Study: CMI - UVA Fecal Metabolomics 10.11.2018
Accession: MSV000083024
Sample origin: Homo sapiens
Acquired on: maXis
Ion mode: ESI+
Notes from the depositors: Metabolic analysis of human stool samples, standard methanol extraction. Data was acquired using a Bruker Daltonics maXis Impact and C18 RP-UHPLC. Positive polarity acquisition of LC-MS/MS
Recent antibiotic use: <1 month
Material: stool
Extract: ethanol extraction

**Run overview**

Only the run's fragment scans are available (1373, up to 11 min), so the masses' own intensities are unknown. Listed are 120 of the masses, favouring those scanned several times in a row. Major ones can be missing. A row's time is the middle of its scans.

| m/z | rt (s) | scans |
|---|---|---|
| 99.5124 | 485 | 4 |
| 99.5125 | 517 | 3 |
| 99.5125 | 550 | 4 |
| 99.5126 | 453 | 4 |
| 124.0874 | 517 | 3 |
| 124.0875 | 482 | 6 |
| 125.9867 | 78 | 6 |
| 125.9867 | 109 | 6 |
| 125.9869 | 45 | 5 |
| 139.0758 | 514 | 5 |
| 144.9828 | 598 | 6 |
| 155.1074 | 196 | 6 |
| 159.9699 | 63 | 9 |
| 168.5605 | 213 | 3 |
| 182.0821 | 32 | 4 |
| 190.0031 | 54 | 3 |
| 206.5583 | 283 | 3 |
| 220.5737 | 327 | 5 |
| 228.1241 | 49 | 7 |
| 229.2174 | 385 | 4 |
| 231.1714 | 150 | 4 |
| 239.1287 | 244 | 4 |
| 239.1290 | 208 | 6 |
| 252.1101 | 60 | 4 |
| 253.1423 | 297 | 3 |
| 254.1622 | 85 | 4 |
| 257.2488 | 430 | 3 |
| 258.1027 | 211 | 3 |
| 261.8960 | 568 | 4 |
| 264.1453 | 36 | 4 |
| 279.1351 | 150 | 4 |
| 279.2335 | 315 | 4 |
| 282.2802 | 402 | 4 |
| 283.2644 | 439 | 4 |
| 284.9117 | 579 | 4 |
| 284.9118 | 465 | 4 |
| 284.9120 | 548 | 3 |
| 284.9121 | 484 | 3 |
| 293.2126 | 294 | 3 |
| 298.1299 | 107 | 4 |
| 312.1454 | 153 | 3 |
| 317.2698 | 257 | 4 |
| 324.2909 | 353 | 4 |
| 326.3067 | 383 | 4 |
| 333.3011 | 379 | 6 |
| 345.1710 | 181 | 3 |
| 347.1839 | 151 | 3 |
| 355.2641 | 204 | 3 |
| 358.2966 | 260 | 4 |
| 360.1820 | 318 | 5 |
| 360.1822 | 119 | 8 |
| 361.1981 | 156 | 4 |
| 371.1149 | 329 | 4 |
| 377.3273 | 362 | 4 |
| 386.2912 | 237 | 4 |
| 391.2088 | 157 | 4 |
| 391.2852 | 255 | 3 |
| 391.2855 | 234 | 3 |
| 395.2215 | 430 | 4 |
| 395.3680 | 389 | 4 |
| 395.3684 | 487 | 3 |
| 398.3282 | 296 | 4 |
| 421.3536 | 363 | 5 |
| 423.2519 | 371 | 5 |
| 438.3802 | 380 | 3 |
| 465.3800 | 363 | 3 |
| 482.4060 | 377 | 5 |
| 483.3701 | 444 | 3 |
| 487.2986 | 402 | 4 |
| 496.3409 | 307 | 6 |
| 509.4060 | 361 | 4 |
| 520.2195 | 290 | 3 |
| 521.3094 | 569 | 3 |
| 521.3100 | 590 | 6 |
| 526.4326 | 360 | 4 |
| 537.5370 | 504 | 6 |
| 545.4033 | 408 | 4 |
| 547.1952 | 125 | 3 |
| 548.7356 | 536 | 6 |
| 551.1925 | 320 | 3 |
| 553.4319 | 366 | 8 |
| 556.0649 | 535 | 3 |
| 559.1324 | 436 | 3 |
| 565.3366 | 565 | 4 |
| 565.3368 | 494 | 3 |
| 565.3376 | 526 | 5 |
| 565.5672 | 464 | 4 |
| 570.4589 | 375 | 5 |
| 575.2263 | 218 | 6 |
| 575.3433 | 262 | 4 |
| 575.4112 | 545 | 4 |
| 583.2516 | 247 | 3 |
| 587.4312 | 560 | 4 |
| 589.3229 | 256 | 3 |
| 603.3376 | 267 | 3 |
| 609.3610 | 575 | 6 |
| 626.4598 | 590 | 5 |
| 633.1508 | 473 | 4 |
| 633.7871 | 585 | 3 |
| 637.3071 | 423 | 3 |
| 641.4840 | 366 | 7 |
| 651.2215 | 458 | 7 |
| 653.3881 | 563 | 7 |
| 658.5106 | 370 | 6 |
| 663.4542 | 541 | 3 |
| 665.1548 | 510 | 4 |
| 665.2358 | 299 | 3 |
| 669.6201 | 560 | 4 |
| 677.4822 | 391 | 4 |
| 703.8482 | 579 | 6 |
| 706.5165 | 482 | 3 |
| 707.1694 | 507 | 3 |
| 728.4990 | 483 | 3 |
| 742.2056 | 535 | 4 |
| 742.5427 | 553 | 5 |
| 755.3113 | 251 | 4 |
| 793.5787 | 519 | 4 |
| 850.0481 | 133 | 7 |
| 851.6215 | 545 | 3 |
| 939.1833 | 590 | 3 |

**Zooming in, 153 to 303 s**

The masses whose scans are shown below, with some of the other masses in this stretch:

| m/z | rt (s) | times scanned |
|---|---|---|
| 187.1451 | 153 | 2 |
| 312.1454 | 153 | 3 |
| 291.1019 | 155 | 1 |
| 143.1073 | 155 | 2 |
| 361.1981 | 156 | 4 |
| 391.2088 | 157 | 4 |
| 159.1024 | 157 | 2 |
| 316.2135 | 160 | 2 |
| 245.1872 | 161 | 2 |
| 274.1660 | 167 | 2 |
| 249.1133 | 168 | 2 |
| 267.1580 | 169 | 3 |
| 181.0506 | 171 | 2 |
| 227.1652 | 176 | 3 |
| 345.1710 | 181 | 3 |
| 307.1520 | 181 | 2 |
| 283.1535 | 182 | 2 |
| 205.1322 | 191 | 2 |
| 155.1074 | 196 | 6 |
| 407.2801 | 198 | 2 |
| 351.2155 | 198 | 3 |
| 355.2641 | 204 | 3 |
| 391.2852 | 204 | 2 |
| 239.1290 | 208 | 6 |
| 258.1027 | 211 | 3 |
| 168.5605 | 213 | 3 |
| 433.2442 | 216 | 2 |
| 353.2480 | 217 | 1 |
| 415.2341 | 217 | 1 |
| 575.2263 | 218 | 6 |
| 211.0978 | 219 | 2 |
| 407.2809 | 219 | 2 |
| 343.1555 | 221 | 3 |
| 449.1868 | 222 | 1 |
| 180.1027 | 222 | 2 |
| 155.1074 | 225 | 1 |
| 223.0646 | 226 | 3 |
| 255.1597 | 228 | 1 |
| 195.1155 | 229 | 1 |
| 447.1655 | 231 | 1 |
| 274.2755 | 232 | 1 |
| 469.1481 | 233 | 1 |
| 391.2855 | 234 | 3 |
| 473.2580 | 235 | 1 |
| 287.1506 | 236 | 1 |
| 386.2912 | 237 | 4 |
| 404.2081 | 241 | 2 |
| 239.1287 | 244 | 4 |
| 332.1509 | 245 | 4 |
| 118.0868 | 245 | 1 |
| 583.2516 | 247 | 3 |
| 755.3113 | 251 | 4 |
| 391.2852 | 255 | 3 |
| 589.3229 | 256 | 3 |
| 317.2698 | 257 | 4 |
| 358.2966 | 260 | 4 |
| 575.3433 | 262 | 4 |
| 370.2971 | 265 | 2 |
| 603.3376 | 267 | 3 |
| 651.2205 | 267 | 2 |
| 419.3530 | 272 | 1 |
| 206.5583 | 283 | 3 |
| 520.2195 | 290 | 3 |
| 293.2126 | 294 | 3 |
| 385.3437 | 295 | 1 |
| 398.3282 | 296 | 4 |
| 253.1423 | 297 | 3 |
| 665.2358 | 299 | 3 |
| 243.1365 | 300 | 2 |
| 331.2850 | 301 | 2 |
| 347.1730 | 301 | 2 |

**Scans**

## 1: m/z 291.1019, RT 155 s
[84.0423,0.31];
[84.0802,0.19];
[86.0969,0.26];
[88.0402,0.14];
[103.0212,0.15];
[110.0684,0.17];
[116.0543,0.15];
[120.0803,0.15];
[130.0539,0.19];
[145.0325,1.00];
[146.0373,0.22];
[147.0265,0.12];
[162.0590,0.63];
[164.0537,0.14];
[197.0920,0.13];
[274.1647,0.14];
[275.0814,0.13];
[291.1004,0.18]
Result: [M+H]+ of C11H18N2O5S; a weak lead is Glutamyl-S-allylcysteine, C=CCSCC(NC(=O)CCC(N)C(=O)O)C(=O)O or something close to it. Likely class: Carboxylic acids and derivatives.
Ranked candidates for C11H18N2O5S [M+H]+:
- Glutamyl-S-allylcysteine, C=CCSCC(NC(=O)CCC(N)C(=O)O)C(=O)O (34%)
- CC=CSCC(NC(=O)CCC(N)C(=O)O)C(=O)O (31%)
- other (35%)
Peak assignments:
- 84.0802 C5H10N+
- 86.0969 C5H12N+
- 88.0402 C3H6NO2+
- 103.0212 C4H7OS+ (loss of C7H12N2O4)
- 120.0803 C8H10N+ (loss of C3H9NO5S)
- 145.0325 C6H9O2S+ (loss of C5H10N2O3)
- 147.0265 C9H7S+
- 162.0590 C6H12NO2S+ (loss of C5H7NO3)
- 164.0537 C9H10NS+
- 197.0920 C9H13N2O3+ (loss of C2H6O2S)
- 291.1004 C11H19N2O5S+ precursor

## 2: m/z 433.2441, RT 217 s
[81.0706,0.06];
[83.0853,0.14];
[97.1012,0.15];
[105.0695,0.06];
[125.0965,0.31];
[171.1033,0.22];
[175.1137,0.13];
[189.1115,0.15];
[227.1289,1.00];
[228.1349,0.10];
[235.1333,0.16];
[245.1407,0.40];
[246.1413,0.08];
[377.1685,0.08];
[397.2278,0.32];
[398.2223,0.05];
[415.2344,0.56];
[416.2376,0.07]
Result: Ion formula probably C21H37O9+. This scan alone may not settle the call.
Peak assignments:
- 81.0706 C6H9+
- 83.0853 C6H11+
- 97.1012 C7H13+
- 105.0695 C8H9+
- 125.0965 C8H13O+
- 227.1289 C12H19O4+
- 235.1333 C14H19O3+
- 415.2344 C21H35O8+ (loss of H2O)

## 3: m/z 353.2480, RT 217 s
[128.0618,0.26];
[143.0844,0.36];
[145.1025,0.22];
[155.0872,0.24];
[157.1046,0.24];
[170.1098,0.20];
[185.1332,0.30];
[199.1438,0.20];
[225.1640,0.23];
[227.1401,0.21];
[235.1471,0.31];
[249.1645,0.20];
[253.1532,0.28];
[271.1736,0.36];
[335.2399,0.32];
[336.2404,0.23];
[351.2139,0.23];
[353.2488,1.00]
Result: The ion is C24H33O2+. This scan alone may not settle the call.

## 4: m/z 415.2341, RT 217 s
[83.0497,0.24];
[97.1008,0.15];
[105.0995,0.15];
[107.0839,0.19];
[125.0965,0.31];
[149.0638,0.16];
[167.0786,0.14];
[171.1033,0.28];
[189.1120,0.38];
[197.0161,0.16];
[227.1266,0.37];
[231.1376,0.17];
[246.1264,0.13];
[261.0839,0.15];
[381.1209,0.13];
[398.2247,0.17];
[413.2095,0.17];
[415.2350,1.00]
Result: The ion is C21H35O8+. This scan alone may not settle the call. Much of the strong signal is not assigned to this ion.

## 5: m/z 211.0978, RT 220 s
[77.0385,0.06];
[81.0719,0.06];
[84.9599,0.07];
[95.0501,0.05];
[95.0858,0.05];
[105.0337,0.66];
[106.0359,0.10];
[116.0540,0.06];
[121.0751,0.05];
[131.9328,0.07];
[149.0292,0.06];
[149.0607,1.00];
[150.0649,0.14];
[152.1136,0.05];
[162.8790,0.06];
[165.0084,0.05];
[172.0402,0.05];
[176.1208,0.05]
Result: Ion C11H15O4+, likely [M+H]+ of C11H14O4; structure open. This scan alone may not settle the call.
Ranked candidates for C11H14O4 [M+H]+:
- 2-(2-Hydroxyethoxy)ethyl benzoate, O=C(OCCOCCO)c1ccccc1 (28%)
- other (72%)
Peak assignments:
- 77.0385 C6H5+ (loss of C5H10O4)
- 95.0501 C6H7O+ (loss of C5H8O3)
- 95.0858 C7H11+ (loss of C4H4O4)
- 105.0337 C7H5O+ (loss of C4H10O3)
- 149.0607 C9H9O2+ (loss of C2H6O2)

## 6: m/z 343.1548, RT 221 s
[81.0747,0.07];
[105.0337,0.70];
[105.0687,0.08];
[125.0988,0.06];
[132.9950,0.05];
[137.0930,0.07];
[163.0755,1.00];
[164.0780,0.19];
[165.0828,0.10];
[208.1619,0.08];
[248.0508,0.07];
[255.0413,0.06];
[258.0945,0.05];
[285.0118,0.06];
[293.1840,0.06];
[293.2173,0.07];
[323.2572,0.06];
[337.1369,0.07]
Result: [M+H]+ of C20H22O5; best candidate, uncertain: Di(propylene glycol) dibenzoate, CC(COCC(C)OC(=O)c1ccccc1)OC(=O)c1ccccc1. Likely class: Benzene and substituted derivatives.
Ranked candidates for C20H22O5 [M+H]+:
- Di(propylene glycol) dibenzoate, CC(COCC(C)OC(=O)c1ccccc1)OC(=O)c1ccccc1 (51%)
- 2-(2-benzoyloxypropoxy)propyl benzoate, CC(COC(=O)c1ccccc1)OCC(C)OC(=O)c1ccccc1 (7%)
- 3-(3-benzoyloxypropoxy)propyl benzoate, O=C(OCCCOCCCOC(=O)c1ccccc1)c1ccccc1 (6%)
- 3-(2-benzoyloxypropoxy)propyl benzoate, CC(COCCCOC(=O)c1ccccc1)OC(=O)c1ccccc1 (3%)
- other (33%)
Peak assignments:
- 105.0337 C7H5O+
- 163.0755 C10H11O2+ (loss of C10H12O3)

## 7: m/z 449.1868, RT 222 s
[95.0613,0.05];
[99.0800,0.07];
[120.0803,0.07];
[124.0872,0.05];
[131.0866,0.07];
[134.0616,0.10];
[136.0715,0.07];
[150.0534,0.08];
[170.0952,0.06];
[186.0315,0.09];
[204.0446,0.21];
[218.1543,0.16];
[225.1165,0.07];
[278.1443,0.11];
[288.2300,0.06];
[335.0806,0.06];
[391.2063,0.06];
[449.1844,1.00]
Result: Ion C21H29N4O5S+, likely [M+H]+ of C21H28N4O5S; structure open. This scan alone may not settle the call.
Peak assignments:
- 95.0613 C5H7N2+
- 99.0800 C6H11O+
- 120.0803 C8H10N+
- 124.0872 C6H10N3+
- 131.0866 C10H11+
- 136.0715 C3H10N3O3+
- 218.1543 C14H20NO+
- 335.0806 C14H15N4O4S+ (loss of C7H14O)
- 449.1844 C21H29N4O5S+ precursor

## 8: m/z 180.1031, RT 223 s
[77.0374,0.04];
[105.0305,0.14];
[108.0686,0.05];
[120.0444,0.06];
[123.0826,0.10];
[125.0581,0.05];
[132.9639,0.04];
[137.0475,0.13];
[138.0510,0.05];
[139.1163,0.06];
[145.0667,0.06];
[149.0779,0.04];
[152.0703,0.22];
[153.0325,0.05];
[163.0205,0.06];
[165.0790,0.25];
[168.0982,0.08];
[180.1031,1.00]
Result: The ion is C10H14NO2+.

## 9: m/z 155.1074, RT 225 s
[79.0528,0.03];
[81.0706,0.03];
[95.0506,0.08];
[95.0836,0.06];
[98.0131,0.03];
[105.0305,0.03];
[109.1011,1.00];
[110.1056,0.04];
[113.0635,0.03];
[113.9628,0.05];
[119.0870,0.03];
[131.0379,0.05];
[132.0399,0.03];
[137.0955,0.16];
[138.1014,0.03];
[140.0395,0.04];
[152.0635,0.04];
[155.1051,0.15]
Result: Ion C9H15O2+, likely [M+H]+ of C9H14O2; structure open. This scan alone may not settle the call.
Ranked candidates for C9H14O2 [M+H]+:
- 4-methyl-2-propan-2-yl-2,3-dihydropyran-6-one, CC1=CC(=O)OC(C(C)C)C1 (34%)
- 2-nonen-4-olide, CCCCCC1C=CC(=O)O1 (14%)
- 2-butan-2-yl-2,3-dihydropyran-6-one, CCC(C)C1CC=CC(=O)O1 (3%)
- 2-butyl-3-methyl-2H-furan-5-one, CCCCC1OC(=O)C=C1C (3%)
- 2-(3-methylcyclohexen-1-yl)acetic acid, CC1C=C(CC(=O)O)CCC1 (3%)
- other (43%)
Peak assignments:
- 109.1011 C8H13+ (loss of CH2O2)

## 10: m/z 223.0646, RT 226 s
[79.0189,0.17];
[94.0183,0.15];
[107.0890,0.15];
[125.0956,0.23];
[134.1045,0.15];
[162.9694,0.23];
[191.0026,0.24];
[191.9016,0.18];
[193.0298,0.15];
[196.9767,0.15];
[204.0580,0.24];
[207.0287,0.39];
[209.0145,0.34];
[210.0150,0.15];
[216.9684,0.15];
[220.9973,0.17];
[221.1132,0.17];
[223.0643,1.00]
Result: Ion formula probably C9H19S3+. This scan alone may not settle the call. Much of the strong signal is not assigned to this ion.

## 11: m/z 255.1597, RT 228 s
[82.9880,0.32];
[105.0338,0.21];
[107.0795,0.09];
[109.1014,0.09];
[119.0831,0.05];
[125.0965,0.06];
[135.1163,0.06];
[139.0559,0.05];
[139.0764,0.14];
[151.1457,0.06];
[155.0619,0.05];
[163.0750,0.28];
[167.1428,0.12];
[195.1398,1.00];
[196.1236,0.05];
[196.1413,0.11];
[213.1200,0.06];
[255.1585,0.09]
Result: Ion formula probably C14H23O4+. This scan alone may not settle the call.

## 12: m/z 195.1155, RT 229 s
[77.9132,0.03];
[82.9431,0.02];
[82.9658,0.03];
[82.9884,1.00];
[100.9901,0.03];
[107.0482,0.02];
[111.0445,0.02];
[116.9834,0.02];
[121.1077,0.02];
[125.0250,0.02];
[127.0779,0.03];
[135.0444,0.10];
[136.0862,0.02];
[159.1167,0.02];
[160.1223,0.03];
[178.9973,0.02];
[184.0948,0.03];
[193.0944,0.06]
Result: The ion is C8H20O3P+. This scan alone may not settle the call.

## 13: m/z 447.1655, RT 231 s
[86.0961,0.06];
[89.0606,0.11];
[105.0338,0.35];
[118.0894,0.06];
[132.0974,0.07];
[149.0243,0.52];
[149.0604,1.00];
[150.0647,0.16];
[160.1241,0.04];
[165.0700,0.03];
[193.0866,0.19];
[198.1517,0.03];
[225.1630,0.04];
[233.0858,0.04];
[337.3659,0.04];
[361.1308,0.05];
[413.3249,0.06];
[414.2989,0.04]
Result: Ion formula probably C23H27O9+.
Ranked candidates for C23H26O9 [M+H]+:
- O=C(OCCOCCOCCOCCOC(=O)c1ccccc1C(=O)O)c1ccccc1 (in silico) (13%)
- O=C(OCCOCCOC(=O)c1ccccc1C(=O)OCCOCCO)c1ccccc1 (in silico) (6%)
- other (81%)
Peak assignments:
- 89.0606 C4H9O2+
- 105.0338 C7H5O+
- 149.0243 C8H5O3+
- 149.0604 C9H9O2+
- 193.0866 C11H13O3+

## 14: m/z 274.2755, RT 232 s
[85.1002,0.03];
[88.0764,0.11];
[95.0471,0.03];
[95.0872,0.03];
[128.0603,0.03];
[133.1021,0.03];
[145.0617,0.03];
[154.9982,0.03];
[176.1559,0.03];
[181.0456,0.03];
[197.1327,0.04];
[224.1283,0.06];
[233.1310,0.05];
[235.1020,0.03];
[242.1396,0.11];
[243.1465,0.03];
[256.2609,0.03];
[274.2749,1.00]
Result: The ion is C16H36NO2+.

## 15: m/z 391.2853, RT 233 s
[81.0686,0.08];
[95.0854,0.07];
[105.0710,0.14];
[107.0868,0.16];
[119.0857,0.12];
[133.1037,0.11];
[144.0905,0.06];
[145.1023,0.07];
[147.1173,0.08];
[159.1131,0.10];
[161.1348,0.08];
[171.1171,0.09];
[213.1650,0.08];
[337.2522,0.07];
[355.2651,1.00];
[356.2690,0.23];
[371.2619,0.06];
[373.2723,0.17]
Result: Likely cholic acid, CC(CCC(=O)O)C1CCC2C3C(O)CC4CC(O)CCC4(C)C3CC(O)C12C or a close isomer (C24H40O5, [M+H-H2O]+). Likely class: Steroids and steroid derivatives.
Ranked candidates:
- cholic acid, CC(CCC(=O)O)C1CCC2C3C(O)CC4CC(O)CCC4(C)C3CC(O)C12C as [M+H-H2O]+ (35%)
- CC(CCC(=O)O)C1CCC2C3CCC4CC(O)CCC4(C)C34OC4CC12C as [M+H]+ (4%)
- 3beta-Hydroxy-11-oxo-5beta-cholan-24-oic Acid, CC(CCC(=O)O)C1CCC2C3CCC4CC(O)CCC4(C)C3C(=O)CC12C as [M+H]+ (4%)
- CC(CCC(=O)O)C1CCC2C3C(O)CC4CC(O)CCC4(C)C3C(O)CC12C as [M+H-H2O]+ (4%)
- 3alpha,12alpha,15alpha-Trihydroxy-5beta-cholan-24-oic Acid, CC(CCC(=O)O)C1CC(O)C2C3CCC4CC(O)CCC4(C)C3CC(O)C12C as [M+H-H2O]+ (4%)
- other (49%)
Peak assignments:
- 95.0854 C7H11+
- 105.0710 C8H9+
- 107.0868 C8H11+
- 119.0857 C9H11+
- 145.1023 C11H13+
- 147.1173 C11H15+
- 171.1171 C13H15+
- 213.1650 C16H21+ (loss of C8H18O4)
- 337.2522 C24H33O+ (loss of 3 H2O)
- 355.2651 C24H35O2+ (loss of 2 H2O)

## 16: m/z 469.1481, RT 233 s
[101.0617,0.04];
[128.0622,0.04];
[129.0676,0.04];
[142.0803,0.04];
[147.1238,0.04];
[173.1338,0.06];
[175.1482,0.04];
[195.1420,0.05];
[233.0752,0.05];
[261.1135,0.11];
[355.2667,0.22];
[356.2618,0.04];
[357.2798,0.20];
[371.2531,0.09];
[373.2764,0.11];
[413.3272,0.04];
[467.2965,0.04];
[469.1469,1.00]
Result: The ion is C23H26NaO9+. This ion alone may not settle the call.

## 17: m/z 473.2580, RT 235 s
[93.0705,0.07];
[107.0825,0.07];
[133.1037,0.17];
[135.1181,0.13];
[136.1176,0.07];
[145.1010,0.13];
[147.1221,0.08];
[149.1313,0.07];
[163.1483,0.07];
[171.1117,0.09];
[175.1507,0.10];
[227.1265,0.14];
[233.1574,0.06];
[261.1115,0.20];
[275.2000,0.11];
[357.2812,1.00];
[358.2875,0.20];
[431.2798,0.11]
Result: Ion C24H41O7S+, likely [M+H]+ of C24H40O7S; structure open.

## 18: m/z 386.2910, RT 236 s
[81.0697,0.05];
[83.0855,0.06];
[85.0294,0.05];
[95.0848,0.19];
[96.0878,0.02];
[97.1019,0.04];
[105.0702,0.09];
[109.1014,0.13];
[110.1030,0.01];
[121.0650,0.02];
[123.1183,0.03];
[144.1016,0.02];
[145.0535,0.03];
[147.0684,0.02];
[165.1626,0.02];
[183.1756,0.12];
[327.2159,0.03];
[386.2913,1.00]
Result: Ion C21H40NO5+, likely [M+H]+ of C21H39NO5; structure open.
Peak assignments:
- 81.0697 C6H9+
- 83.0855 C6H11+
- 85.0294 C4H5O2+
- 95.0848 C7H11+
- 97.1019 C7H13+
- 105.0702 C8H9+
- 109.1014 C8H13+
- 121.0650 C8H9O+
- 144.1016 C7H14NO2+
- 145.0535 C9H7NO+•
- 147.0684 C9H9NO+•
- 183.1756 C12H23O+
- 386.2913 C21H40NO5+ precursor

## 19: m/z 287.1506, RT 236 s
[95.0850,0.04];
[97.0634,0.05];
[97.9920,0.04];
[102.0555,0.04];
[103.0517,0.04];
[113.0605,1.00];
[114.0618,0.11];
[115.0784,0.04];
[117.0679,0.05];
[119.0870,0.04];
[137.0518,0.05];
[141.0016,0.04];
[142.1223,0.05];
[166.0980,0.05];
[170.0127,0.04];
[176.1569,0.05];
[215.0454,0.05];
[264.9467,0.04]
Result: Ion formula probably C14H23O6+. This ion alone may not settle the call.
Peak assignments:
- 95.0850 C7H11+ (loss of C7H12O6)
- 113.0605 C6H9O2+ (loss of C8H14O4)

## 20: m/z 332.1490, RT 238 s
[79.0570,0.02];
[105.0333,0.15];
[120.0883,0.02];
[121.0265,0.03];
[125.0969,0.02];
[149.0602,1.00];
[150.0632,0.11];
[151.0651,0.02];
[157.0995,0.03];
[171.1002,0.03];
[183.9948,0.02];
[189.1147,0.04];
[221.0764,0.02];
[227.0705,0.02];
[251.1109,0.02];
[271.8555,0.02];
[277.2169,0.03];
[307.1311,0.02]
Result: [M+NH4]+ of C18H18O5; a weak lead is Diethylene glycol dibenzoate, O=C(OCCOCCOC(=O)c1ccccc1)c1ccccc1 or something close to it.
Ranked candidates for C18H18O5 [M+NH4]+:
- Diethylene glycol dibenzoate, O=C(OCCOCCOC(=O)c1ccccc1)c1ccccc1 (37%)
- other (63%)
Peak assignments:
- 105.0333 C7H5O+
- 149.0602 C9H9O2+ (loss of C9H13NO3)

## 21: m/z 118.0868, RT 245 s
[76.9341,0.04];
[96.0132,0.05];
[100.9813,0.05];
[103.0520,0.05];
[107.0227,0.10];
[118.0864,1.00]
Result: The ion is C5H12NO2+.

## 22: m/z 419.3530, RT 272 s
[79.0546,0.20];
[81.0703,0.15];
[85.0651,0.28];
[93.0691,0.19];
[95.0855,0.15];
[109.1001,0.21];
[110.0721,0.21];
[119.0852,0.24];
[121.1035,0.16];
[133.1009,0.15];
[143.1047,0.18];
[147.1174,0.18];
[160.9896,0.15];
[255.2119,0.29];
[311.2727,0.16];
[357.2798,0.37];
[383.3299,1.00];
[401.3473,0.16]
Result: The ion is C27H47O3+.

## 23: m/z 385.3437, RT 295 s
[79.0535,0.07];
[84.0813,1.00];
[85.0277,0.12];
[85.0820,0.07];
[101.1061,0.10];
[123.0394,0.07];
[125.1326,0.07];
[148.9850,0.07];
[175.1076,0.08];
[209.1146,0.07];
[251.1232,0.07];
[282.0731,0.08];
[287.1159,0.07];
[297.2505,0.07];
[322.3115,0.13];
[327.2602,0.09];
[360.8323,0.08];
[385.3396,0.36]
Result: Ion C22H45N2O3+, likely [M+H]+ of C22H44N2O3; structure open.
Peak assignments:
- 79.0535 C6H7+
- 84.0813 C5H10N+
- 85.0277 C4H5O2+
- 125.1326 C9H17+
- 175.1076 C7H15N2O3+
- 322.3115 C21H40NO+ (loss of CH5NO2)
- 385.3396 C22H45N2O3+ precursor

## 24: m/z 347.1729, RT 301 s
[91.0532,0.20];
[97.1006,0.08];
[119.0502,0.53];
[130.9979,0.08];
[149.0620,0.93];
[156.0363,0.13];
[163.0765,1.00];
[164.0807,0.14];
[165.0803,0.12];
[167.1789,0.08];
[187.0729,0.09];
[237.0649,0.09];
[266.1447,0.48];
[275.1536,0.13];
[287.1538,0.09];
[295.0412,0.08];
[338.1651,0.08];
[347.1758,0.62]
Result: Not annotated.

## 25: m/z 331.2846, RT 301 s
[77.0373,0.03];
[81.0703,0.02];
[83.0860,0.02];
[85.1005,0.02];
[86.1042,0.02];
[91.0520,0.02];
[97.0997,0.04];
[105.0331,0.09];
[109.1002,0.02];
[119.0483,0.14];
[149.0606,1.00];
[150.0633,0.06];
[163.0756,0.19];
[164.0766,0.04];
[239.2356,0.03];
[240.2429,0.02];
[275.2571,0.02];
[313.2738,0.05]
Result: Ion formula probably C19H39O4+. This scan alone may not settle the call.

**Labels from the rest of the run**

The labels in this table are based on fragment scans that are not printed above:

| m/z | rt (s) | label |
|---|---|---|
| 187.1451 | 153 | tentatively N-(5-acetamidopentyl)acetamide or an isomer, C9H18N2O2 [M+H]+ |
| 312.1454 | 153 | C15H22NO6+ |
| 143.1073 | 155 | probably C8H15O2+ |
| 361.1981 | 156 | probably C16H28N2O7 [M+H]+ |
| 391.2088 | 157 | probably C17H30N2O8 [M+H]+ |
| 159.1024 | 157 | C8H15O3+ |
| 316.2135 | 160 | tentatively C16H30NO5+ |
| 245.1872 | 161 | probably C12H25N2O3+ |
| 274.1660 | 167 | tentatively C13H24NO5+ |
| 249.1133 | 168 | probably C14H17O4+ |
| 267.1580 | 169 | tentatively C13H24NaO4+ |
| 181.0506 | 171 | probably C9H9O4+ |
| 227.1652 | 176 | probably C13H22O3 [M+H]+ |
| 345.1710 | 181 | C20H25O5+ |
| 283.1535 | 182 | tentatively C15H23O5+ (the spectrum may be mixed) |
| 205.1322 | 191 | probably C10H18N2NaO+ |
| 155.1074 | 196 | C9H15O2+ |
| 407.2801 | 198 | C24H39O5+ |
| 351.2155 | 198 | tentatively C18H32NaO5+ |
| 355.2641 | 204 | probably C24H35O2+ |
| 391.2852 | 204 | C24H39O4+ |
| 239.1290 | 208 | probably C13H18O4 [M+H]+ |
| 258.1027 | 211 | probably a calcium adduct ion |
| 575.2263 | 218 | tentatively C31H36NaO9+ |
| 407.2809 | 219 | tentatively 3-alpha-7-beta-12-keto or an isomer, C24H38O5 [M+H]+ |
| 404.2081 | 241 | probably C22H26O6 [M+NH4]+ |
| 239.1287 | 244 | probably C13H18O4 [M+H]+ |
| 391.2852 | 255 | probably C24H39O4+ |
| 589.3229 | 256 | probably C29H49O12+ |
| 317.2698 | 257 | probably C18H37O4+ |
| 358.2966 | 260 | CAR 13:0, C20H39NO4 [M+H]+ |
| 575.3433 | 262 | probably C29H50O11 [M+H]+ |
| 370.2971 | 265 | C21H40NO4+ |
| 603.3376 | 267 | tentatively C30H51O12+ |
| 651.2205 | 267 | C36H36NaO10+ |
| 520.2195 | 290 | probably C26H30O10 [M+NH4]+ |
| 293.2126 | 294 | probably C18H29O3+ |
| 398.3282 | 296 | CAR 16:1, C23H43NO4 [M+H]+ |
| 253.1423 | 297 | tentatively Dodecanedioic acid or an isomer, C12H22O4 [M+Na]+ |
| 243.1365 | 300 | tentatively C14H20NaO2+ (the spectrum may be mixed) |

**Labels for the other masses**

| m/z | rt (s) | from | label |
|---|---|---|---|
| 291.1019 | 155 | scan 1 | tentatively Glutamyl-S-allylcysteine or an isomer, C11H18N2O5S [M+H]+ |
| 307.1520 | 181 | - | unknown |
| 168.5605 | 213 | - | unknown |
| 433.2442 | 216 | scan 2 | tentatively C21H37O9+ |
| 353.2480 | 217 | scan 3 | probably C24H33O2+ |
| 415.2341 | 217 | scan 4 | probably C21H35O8+ (the spectrum may be mixed) |
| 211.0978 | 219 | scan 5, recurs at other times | probably C11H14O4 [M+H]+ (perhaps background, or a peak's tail) |
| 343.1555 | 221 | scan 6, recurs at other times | tentatively Di(propylene glycol) dibenzoate, C20H22O5 [M+H]+, usually a lab contaminant (perhaps background, or a peak's tail) |
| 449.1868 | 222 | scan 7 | probably C21H28N4O5S [M+H]+ |
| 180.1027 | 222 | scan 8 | probably C10H14NO2+ |
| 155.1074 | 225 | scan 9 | probably C9H14O2 [M+H]+ |
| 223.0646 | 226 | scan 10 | tentatively C9H19S3+ (the spectrum may be mixed) |
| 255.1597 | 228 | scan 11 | tentatively C14H23O4+ |
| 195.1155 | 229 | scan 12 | probably C8H20O3P+ |
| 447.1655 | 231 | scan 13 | tentatively C23H27O9+ |
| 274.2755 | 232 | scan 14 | probably C16H36NO2+ |
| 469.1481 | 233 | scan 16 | probably C23H26NaO9+ |
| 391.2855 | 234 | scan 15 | likely cholic acid or an isomer, C24H40O5 [M+H-H2O]+ |
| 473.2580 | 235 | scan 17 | probably C24H40O7S [M+H]+ |
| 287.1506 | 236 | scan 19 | tentatively C14H23O6+ |
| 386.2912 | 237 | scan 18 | probably C21H39NO5 [M+H]+ |
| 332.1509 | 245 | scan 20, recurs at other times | tentatively Diethylene glycol dibenzoate or an isomer, C18H18O5 [M+NH4]+, usually a lab contaminant (perhaps background, or a peak's tail) |
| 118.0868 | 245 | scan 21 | probably C5H12NO2+ |
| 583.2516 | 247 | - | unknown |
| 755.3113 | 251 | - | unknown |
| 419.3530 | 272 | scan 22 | probably C27H47O3+ |
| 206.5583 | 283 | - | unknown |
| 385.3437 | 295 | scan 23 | probably C22H44N2O3 [M+H]+ |
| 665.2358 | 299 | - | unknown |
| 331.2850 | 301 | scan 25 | tentatively C19H39O4+ |
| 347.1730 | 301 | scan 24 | unknown |